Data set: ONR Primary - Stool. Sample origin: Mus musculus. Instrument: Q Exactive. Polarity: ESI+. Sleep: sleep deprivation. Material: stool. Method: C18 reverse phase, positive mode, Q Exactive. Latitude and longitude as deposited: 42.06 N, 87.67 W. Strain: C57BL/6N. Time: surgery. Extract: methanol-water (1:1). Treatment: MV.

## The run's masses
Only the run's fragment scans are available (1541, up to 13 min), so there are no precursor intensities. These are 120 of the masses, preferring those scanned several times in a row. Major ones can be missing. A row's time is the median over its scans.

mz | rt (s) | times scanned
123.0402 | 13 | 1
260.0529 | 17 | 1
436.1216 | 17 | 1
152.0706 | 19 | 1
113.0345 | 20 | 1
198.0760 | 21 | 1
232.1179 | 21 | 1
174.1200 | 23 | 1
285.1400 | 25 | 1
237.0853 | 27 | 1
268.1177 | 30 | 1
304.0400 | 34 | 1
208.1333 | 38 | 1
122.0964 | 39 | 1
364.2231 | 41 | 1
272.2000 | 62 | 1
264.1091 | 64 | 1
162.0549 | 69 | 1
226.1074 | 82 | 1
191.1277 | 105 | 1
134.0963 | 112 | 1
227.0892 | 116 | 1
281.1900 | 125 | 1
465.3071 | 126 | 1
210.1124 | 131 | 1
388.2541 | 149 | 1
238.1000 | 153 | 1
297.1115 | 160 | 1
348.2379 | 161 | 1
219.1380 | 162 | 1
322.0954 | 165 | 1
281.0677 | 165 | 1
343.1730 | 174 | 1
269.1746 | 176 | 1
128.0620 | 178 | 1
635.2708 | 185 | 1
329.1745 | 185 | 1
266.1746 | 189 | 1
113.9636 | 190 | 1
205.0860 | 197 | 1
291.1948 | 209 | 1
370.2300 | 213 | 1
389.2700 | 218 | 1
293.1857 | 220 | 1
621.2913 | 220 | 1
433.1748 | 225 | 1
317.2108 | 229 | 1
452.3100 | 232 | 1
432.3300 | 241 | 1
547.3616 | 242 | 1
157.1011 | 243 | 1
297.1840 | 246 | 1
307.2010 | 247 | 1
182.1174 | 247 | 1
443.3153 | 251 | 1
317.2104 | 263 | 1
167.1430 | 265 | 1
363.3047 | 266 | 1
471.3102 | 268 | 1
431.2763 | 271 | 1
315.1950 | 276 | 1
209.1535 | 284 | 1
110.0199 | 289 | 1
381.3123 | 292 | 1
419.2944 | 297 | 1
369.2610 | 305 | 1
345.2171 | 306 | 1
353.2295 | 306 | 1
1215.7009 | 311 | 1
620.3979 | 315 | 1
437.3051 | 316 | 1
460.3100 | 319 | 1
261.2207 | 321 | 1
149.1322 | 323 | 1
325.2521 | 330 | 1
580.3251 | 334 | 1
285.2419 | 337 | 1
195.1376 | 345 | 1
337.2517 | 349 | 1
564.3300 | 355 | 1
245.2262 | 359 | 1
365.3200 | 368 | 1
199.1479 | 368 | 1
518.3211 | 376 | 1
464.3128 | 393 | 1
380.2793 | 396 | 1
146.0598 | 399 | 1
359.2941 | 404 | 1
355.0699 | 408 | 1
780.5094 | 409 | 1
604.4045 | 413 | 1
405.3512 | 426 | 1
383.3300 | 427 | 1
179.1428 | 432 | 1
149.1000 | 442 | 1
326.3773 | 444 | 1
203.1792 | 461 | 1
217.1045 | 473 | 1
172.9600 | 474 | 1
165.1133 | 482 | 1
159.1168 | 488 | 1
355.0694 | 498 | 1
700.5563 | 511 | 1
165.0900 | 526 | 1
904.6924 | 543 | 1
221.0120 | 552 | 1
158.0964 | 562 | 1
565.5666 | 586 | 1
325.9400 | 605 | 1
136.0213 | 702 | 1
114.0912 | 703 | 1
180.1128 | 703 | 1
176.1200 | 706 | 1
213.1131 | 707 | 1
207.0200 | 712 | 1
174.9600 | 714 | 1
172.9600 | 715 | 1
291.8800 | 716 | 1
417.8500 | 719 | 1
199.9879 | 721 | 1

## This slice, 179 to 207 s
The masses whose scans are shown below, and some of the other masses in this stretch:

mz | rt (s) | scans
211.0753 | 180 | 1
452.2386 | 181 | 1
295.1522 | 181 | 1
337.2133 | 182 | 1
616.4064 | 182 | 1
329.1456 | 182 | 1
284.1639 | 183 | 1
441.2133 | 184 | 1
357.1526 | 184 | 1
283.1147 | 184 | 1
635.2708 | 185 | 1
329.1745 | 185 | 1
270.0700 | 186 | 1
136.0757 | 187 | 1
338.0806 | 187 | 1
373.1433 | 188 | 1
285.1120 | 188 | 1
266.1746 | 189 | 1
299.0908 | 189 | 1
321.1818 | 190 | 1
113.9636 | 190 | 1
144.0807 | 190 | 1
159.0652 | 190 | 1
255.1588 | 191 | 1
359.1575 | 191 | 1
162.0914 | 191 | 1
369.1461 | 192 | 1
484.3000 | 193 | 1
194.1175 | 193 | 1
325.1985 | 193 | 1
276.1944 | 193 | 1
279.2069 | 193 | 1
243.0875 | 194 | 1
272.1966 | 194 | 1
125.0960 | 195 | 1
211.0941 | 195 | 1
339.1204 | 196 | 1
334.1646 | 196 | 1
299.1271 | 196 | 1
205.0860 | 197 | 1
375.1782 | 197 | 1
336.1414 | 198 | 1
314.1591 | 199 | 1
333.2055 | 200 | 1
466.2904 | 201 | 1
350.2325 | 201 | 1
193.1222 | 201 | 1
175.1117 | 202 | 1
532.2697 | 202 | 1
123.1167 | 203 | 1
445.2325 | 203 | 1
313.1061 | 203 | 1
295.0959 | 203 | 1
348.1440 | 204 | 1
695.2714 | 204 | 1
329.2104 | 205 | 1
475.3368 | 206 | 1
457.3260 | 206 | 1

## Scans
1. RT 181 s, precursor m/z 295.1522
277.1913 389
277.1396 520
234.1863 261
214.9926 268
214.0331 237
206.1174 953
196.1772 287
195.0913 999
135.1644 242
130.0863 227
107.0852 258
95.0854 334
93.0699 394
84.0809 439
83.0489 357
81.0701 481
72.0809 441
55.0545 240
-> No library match. No confident formula. Low-mass fragments fit 130.0863 C6H12NO2+, 107.0852 C8H11+, 95.0854 C7H11+, 93.0699 C7H9+, 84.0809 C5H10N+, 83.0489 C5H7O+, 81.0701 C6H9+, 72.0809 C4H10N+, 55.0545 C4H7+. Possible markers: 84.0809 (lysine or pipecolate immonium).

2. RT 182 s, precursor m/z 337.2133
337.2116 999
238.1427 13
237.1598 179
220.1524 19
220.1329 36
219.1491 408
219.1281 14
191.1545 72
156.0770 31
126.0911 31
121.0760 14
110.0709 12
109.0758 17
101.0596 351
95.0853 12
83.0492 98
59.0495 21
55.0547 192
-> Tentative composition C18H29N2O4+. A better scan would help confirm this.
Peaks:
  337.2116: C18H29N2O4+ (precursor)
  237.1598: C13H21N2O2+ loss of C5H8O2
  220.1329: C13H18NO2+ loss of C5H11NO2
  219.1491: C13H19N2O+ loss of C5H10O3
  191.1545: C12H19N2+ loss of C6H10O4
  126.0911: C7H12NO+
  109.0758: C6H9N2+
  101.0596: C5H9O2+
  83.0492: C5H7O+
  59.0495: C3H7O+
  55.0547: C4H7+

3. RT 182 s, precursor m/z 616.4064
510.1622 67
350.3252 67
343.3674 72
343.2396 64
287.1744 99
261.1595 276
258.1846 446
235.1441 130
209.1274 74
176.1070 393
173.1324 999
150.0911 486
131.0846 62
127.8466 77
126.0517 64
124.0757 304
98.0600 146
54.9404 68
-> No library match. No confident formula. Low-mass fragments fit 173.1324 C13H17+, 150.0911 C9H12NO+, 124.0757 C7H10NO+, 98.0600 C5H8NO+.

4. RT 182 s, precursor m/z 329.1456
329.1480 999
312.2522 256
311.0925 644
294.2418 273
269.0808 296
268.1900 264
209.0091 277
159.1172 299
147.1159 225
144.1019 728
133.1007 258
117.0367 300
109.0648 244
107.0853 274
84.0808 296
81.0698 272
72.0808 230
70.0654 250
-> Tentative composition C16H22N2NaO4+. Another ion of the same compound would help confirm this.
Peaks:
  329.1480: C16H22N2NaO4+ (precursor)
  159.1172: C12H15+ loss of C4H7N2NaO4
  147.1159: C11H15+ loss of C5H7N2NaO4
  144.1019: C7H14NO2+ loss of C9H8NNaO2
  133.1007: C10H13+ loss of C6H9N2NaO4
  109.0648: C7H9O+
  107.0853: C8H11+
  84.0808: C5H10N+
  81.0698: C6H9+
  72.0808: C4H10N+
  70.0654: C4H8N+

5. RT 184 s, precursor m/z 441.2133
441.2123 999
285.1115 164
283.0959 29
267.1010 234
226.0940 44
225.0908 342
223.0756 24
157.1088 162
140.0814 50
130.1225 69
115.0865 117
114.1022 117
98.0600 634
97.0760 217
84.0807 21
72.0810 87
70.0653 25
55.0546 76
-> Likely formula C23H28N4O5 ([M+H]+, ion C23H29N4O5+).
Peaks:
  441.2123: C23H29N4O5+ (precursor)
  285.1115: C17H17O4+ loss of C6H12N4O
  283.0959: C17H15O4+ loss of C6H14N4O
  267.1010: C17H15O3+ loss of C6H14N4O2
  225.0908: C15H13O2+
  157.1088: C6H13N4O+
  140.0814: C6H10N3O+
  130.1225: C7H16NO+
  115.0865: C5H11N2O+
  114.1022: C5H12N3+
  98.0600: C5H8NO+
  97.0760: C5H9N2+
  72.0810: C4H10N+
  55.0546: C4H7+
Structure candidates for C23H28N4O5 [M+H]+, most likely first:
  N=C(N)NCCCCNC(=O)C1c2cc(CCC(=O)O)ccc2OC1c1ccc(O)cc1 (in silico): 13%
  N=C(N)NCCCCNC(=O)C1C(c2ccc(O)cc2)C(C(=O)O)C1c1ccc(O)cc1 (in silico): 3%
  something else: 84%

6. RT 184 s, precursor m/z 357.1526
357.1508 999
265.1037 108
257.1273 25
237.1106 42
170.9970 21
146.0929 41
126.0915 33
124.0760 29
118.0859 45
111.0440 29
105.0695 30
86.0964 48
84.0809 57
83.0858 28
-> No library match. Formula candidates: C11H26N4O7P+ 0.10. Low-mass fragments fit 126.0915 C7H12NO+, 124.0760 C7H10NO+, 118.0859 C5H12NO2+, 111.0440 C6H7O2+, 105.0695 C8H9+, 86.0964 C5H12N+, 84.0809 C5H10N+, 83.0858 C6H11+. Possible markers: 86.0964 (leucine or isoleucine immonium), 84.0809 (lysine or pipecolate immonium).

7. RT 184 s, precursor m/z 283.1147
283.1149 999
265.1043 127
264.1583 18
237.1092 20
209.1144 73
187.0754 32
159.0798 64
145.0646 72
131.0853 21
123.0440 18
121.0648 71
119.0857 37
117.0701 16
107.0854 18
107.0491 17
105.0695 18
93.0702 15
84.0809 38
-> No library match. No confident formula. Neutral losses: H2O to 265.1043, CH2O2 to 237.1092, C2H2O3 to 209.1144. Low-mass fragments fit 131.0853 C10H11+, 121.0648 C8H9O+, 119.0857 C9H11+, 117.0701 C9H9+, 107.0854 C8H11+, 107.0491 C7H7O+, 105.0695 C8H9+, 93.0702 C7H9+, 84.0809 C5H10N+. Possible markers: 84.0809 (lysine or pipecolate immonium).

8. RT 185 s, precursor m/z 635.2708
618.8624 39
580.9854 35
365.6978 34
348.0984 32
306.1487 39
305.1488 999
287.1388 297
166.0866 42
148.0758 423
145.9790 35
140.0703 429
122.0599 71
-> Likely formula C31H40N2O12 ([M+H]+, ion C31H41N2O12+). What was isolated is the M+2 isotope of that ion.

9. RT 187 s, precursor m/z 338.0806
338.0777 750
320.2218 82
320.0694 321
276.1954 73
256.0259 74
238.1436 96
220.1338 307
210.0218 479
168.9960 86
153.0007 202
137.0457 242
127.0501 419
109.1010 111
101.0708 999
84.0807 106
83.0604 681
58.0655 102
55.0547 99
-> Likely formula C14H15N3O5S ([M+H]+, ion C14H16N3O5S+). Likely class: Benzothiazines.
Peaks:
  338.0777: C14H16N3O5S+ (precursor)
  320.0694: C14H14N3O4S+ loss of H2O
  210.0218: C9H8NO3S+ loss of C5H8N2O2
  168.9960: C7H5O3S+ loss of C7H11N3O2
  153.0007: C7H5O2S+ loss of C7H11N3O3
  127.0501: C5H7N2O2+
  109.1010: C8H13+
  101.0708: C4H9N2O+
  84.0807: C5H10N+
  83.0604: C4H7N2+
  58.0655: C3H8N+
  55.0547: C4H7+

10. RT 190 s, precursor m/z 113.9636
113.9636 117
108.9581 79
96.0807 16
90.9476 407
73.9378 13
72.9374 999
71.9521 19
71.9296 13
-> Reads as iron adduct ion (FeC2H4NO+).

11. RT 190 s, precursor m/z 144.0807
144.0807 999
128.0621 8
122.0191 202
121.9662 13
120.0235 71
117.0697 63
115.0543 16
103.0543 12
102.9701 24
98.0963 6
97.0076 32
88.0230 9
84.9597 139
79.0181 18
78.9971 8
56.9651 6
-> Ion formula C10H10N+; adduct and structure open. Another ion of the same compound would help confirm this.

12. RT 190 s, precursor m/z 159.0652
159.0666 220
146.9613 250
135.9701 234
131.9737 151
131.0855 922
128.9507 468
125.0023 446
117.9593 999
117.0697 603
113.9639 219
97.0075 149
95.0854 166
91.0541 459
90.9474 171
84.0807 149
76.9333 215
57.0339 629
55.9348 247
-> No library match. No confident formula. Low-mass fragments fit 91.0541 C7H7+, 57.0339 C3H5O+. Possible markers: 91.0541 (benzyl or tropylium).

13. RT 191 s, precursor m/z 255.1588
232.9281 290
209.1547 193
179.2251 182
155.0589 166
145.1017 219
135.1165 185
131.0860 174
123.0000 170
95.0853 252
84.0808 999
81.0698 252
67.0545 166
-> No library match. No confident formula. Neutral losses: CH2O2 to 209.1547. Low-mass fragments fit 135.1165 C10H15+, 95.0853 C7H11+, 84.0808 C5H10N+, 81.0698 C6H9+, 67.0545 C5H7+. Possible markers: 84.0808 (lysine or pipecolate immonium).

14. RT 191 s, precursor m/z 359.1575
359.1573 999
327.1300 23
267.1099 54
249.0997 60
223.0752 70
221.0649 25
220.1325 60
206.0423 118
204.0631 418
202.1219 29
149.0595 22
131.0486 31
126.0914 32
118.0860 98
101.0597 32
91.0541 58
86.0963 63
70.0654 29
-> Tentative composition C17H24N2NaO5+. A better scan would help confirm this.
Peaks:
  359.1573: C17H24N2NaO5+ (precursor)
  327.1300: C16H20N2NaO4+ loss of CH4O
  267.1099: C14H16N2NaO2+ loss of C3H8O3
  223.0752: C15H11O2+
  220.1325: C13H18NO2+ loss of C4H6NNaO3
  206.0423: C8H9NNaO4+ loss of C9H15NO
  204.0631: C9H11NNaO3+ loss of C8H13NO2
  202.1219: C13H16NO+ loss of C4H8NNaO4
  149.0595: C9H9O2+
  131.0486: C9H7O+
  126.0914: C7H12NO+
  118.0860: C5H12NO2+
  101.0597: C5H9O2+
  91.0541: C7H7+
  86.0963: C5H12N+
  70.0654: C4H8N+

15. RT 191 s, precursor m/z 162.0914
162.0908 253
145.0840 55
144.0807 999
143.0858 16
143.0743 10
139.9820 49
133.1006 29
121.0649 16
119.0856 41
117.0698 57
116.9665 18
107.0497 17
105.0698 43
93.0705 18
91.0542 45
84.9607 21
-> Likely formula C10H11NO ([M+H]+, ion C10H12NO+).
Peaks:
  162.0908: C10H12NO+ (precursor)
  144.0807: C10H10N+ loss of H2O
  119.0856: C9H11+ loss of HNCO
  117.0698: C9H9+ loss of CH3NO
  105.0698: C8H9+ loss of C2H3NO
  91.0542: C7H7+ loss of C3H5NO
Structure candidates for C10H11NO [M+H]+, most likely first:
  Indole-3-ethanol, OCCc1c[nH]c2ccccc12: 38%
  something else: 62%

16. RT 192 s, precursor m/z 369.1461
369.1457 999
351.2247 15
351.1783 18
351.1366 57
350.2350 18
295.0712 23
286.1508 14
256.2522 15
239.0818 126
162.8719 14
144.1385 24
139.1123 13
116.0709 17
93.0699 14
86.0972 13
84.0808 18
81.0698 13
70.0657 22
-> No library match. Formula candidates: C17H25N2O5S+ 0.17. Neutral losses: H2O to 351.1366. Low-mass fragments fit 144.1385 C8H18NO+, 139.1123 C9H15O+, 116.0709 C5H10NO2+, 93.0699 C7H9+, 84.0808 C5H10N+, 81.0698 C6H9+, 70.0657 C4H8N+. Possible markers: 70.0657 (proline immonium).

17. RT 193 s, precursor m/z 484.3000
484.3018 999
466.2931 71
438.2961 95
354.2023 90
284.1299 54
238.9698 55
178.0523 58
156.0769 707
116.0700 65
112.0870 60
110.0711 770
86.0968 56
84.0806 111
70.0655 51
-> Tentative composition C24H42N3O7+.
Peaks:
  484.3018: C24H42N3O7+ (precursor)
  438.2961: C23H40N3O5+ loss of CH2O2
  354.2023: C17H28N3O5+ loss of C7H14O2
  156.0769: C6H10N3O2+
  116.0700: C5H10NO2+
  112.0870: C5H10N3+
  110.0711: C5H8N3+
  86.0968: C5H12N+
  84.0806: C5H10N+
  70.0655: C4H8N+

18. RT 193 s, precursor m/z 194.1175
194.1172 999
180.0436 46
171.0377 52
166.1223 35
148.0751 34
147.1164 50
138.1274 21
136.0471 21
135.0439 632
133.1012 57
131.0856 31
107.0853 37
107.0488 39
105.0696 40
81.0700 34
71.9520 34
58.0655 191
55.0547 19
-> Tentatively (4-carboxyphenyl)methyl-trimethylazanium, C[N+](C)(C)Cc1ccc(C(=O)O)cc1 or a related isomer (C11H16NO2, [M]+).
Peaks:
  194.1172: C11H16NO2+ (precursor)
  166.1223: C10H16NO+ loss of CO
  148.0751: C9H10NO+ loss of C2H6O
  135.0439: C8H7O2+ loss of C3H9N
  133.1012: C10H13+ loss of CH3NO2
  131.0856: C10H11+ loss of CH5NO2
  107.0853: C8H11+ loss of C3H5NO2
  107.0488: C7H7O+ loss of C4H9NO
  105.0696: C8H9+ loss of C3H7NO2
  81.0700: C6H9+ loss of C5H7NO2
  58.0655: C3H8N+ loss of C8H8O2
Structure candidates for C11H16NO2 [M]+, most likely first:
  (4-carboxyphenyl)methyl-trimethylazanium, C[N+](C)(C)Cc1ccc(C(=O)O)cc1: 45%
  (3-carboxyphenyl)methyl-trimethylazanium, C[N+](C)(C)Cc1cccc(C(=O)O)c1: 6%
  something else: 49%

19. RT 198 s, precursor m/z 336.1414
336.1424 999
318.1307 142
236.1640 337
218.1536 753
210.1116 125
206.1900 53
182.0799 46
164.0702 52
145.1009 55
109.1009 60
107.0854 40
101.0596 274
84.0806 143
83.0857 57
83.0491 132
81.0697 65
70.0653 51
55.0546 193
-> Ion formula C15H23NNaO6+; adduct and structure open. Another ion of the same compound would help confirm this.
Peaks:
  336.1424: C15H23NNaO6+ (precursor)
  318.1307: C15H21NNaO5+ loss of H2O
  218.1536: C14H20NO+ loss of CH3NaO5
  210.1116: C11H16NO3+ loss of C4H7NaO3
  164.0702: C9H10NO2+ loss of C6H13NaO4
  145.1009: C11H13+ loss of C4H10NNaO6
  109.1009: C8H13+
  107.0854: C8H11+
  101.0596: C5H9O2+
  84.0806: C5H10N+
  83.0857: C6H11+
  83.0491: C5H7O+
  81.0697: C6H9+
  70.0653: C4H8N+
  55.0546: C4H7+

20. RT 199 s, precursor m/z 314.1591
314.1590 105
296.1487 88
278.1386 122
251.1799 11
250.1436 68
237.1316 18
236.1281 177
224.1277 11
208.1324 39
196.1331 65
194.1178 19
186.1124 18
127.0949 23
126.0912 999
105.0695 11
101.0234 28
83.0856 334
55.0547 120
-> Ion formula C15H24NO6+; adduct and structure open.
Peaks:
  314.1590: C15H24NO6+ (precursor)
  296.1487: C15H22NO5+ loss of H2O
  278.1386: C15H20NO4+ loss of 2 H2O
  250.1436: C14H20NO3+ loss of CH2O2 + H2O
  236.1281: C13H18NO3+ loss of C2H6O3
  196.1331: C11H18NO2+ loss of C4H6O4
  126.0912: C7H12NO+ loss of C8H12O5
  83.0856: C6H11+
  55.0547: C4H7+

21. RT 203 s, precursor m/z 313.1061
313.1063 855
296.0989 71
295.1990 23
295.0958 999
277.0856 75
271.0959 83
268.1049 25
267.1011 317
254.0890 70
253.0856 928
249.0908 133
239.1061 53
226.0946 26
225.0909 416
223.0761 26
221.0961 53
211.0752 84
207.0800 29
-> Likely formula C18H16O5 ([M+H]+, ion C18H17O5+).
Peaks:
  313.1063: C18H17O5+ (precursor)
  295.0958: C18H15O4+ loss of H2O
  277.0856: C18H13O3+ loss of 2 H2O
  271.0959: C16H15O4+ loss of C2H2O
  267.1011: C17H15O3+ loss of CH2O2
  253.0856: C16H13O3+ loss of C2H4O2
  249.0908: C17H13O2+ loss of CH2O2 + H2O
  239.1061: C16H15O2+ loss of C2H2O3
  225.0909: C15H13O2+ loss of C3H4O3
  221.0961: C16H13O+ loss of C2H4O4
  211.0752: C14H11O2+ loss of C4H6O3

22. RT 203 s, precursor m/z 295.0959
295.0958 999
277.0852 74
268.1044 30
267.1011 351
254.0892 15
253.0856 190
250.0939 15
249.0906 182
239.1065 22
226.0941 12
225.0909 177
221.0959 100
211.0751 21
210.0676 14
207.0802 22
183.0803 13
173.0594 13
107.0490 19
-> Elutes with scan 21, and together they fit one molecule, C18H16O5, as [M+H]+ there and [M+H-H2O]+ here. The ion is then C18H15O4+.
Peaks:
  295.0958: C18H15O4+ (precursor)
  277.0852: C18H13O3+ loss of H2O
  267.1011: C17H15O3+ loss of CO
  253.0856: C16H13O3+ loss of C2H2O
  249.0906: C17H13O2+ loss of CH2O2
  239.1065: C16H15O2+ loss of C2O2
  225.0909: C15H13O2+ loss of C3H2O2
  221.0959: C16H13O+ loss of C2H2O3
  211.0751: C14H11O2+ loss of C4H4O2
  207.0802: C15H11O+ loss of C3H4O3
  107.0490: C7H7O+ loss of C11H8O3

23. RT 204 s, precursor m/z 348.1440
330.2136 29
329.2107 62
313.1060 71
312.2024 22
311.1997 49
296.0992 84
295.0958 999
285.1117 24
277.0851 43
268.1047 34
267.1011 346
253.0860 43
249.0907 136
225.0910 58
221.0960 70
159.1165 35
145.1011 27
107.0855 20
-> Likely formula C18H18O6 ([M+NH4]+, ion C18H22NO6+).
Peaks:
  313.1060: C18H17O5+ loss of H2O + NH3
  295.0958: C18H15O4+ loss of 2 H2O + NH3
  277.0851: C18H13O3+
  267.1011: C17H15O3+
  253.0860: C16H13O3+
  249.0907: C17H13O2+
  225.0910: C15H13O2+ loss of C3H9NO4
  221.0960: C16H13O+
Structure candidates for C18H18O6 [M+NH4]+, most likely first:
  O=C(O)CCc1ccc(O)c(-c2cc(CCC(=O)O)ccc2O)c1: 21%
  2,2-bis(3-hydroxyphenyl)hexanedioic acid, O=C(O)CCCC(C(=O)O)(c1cccc(O)c1)c1cccc(O)c1: 5%
  something else: 74%

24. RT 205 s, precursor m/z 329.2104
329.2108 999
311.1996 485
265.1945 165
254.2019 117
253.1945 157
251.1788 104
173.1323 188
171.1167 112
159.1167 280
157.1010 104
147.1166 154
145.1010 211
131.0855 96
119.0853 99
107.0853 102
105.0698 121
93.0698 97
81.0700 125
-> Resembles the [M+H-H2O]+ spectrum of Gitoxigenin (CC12CCC(O)CC1CCC1C2CCC2(C)C(C3=CC(=O)OC3)C(O)CC12O, m/z 373.2373); the precursor differs by -C2H4O. That gives C21H29O3+. The scaffold is a hypothesis.
Peaks:
  329.2108: C21H29O3+ (precursor)
  311.1996: C21H27O2+ loss of H2O
  265.1945: C20H25+ loss of CH2O2 + H2O
  173.1323: C13H17+ loss of C8H12O3
  171.1167: C13H15+ loss of C8H14O3
  159.1167: C12H15+ loss of C9H14O3
  157.1010: C12H13+ loss of C9H16O3
  147.1166: C11H15+ loss of C10H14O3
  145.1010: C11H13+ loss of C10H16O3
  131.0855: C10H11+ loss of C11H18O3
  119.0853: C9H11+
  107.0853: C8H11+
  105.0698: C8H9+
  93.0698: C7H9+
  81.0700: C6H9+

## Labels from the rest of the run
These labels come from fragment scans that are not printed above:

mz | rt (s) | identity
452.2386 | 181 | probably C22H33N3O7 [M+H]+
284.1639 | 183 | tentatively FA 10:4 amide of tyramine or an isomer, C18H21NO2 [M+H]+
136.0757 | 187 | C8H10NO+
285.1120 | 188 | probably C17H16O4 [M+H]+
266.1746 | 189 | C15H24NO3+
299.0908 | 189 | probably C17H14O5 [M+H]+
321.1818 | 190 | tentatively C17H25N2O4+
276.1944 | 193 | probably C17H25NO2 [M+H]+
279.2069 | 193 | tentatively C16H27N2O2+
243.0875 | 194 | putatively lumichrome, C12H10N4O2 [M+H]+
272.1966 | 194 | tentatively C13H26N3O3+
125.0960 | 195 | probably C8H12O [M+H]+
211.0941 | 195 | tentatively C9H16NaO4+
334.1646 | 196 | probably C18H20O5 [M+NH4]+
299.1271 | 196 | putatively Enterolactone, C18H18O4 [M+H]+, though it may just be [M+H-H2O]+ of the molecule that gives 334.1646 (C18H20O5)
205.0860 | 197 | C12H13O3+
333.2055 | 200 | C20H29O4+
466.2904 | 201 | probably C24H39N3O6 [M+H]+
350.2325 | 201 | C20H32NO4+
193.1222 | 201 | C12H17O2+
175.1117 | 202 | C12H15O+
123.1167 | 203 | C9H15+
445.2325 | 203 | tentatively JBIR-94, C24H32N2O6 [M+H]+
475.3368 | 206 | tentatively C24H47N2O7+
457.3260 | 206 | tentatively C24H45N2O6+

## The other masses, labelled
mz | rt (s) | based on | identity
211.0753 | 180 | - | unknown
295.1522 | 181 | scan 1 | unknown
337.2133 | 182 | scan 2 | tentatively C18H29N2O4+
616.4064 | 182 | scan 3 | unknown
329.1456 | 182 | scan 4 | tentatively C16H22N2NaO4+
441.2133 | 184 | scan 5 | probably C23H28N4O5 [M+H]+
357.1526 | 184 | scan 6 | unknown
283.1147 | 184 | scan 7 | unknown
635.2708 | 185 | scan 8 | perhaps an isotope peak of C31H41N2O12+
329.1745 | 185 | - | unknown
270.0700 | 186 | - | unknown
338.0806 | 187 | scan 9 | probably C14H15N3O5S [M+H]+
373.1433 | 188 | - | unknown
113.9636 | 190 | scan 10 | probably an iron adduct ion
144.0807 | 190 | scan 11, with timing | probably [M+H-H2O]+ of the molecule that gives 162.0914 (C10H11NO)
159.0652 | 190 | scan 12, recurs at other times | unknown (perhaps background, or a peak's tail)
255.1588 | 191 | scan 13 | unknown
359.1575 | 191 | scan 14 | tentatively C17H24N2NaO5+
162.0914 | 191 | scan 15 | probably C10H11NO [M+H]+
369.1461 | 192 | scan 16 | unknown
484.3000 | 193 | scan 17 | tentatively C24H42N3O7+
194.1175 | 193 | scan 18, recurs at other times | tentatively (4-carboxyphenyl)methyl-trimethylazanium or an isomer, C11H16NO2 [M]+, usually a lab contaminant (perhaps background, or a peak's tail)
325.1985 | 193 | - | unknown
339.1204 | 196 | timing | probably [M+Na]+ of the molecule that gives 334.1646 (C18H20O5)
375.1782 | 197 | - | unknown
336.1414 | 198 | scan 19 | probably C15H23NNaO6+
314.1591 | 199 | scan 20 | C15H24NO6+
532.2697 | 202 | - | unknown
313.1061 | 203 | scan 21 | probably C18H16O5 [M+H]+
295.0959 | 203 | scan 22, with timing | probably [M+H-H2O]+ of the molecule that gives 313.1061 (C18H16O5)
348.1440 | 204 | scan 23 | probably C18H18O6 [M+NH4]+
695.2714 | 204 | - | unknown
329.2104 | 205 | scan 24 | C21H29O3+

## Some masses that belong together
- At 191 s, 2 masses probably come from one molecule, C10H11NO: 162.0914 [M+H]+ and 144.0807 [M+H-H2O]+.
- At 196 s, 2 masses probably come from one molecule, C18H20O5: 334.1646 [M+NH4]+ and 339.1204 [M+Na]+.
- At 203 s, 2 masses probably come from one molecule, C18H16O5: 313.1061 [M+H]+ and 295.0959 [M+H-H2O]+.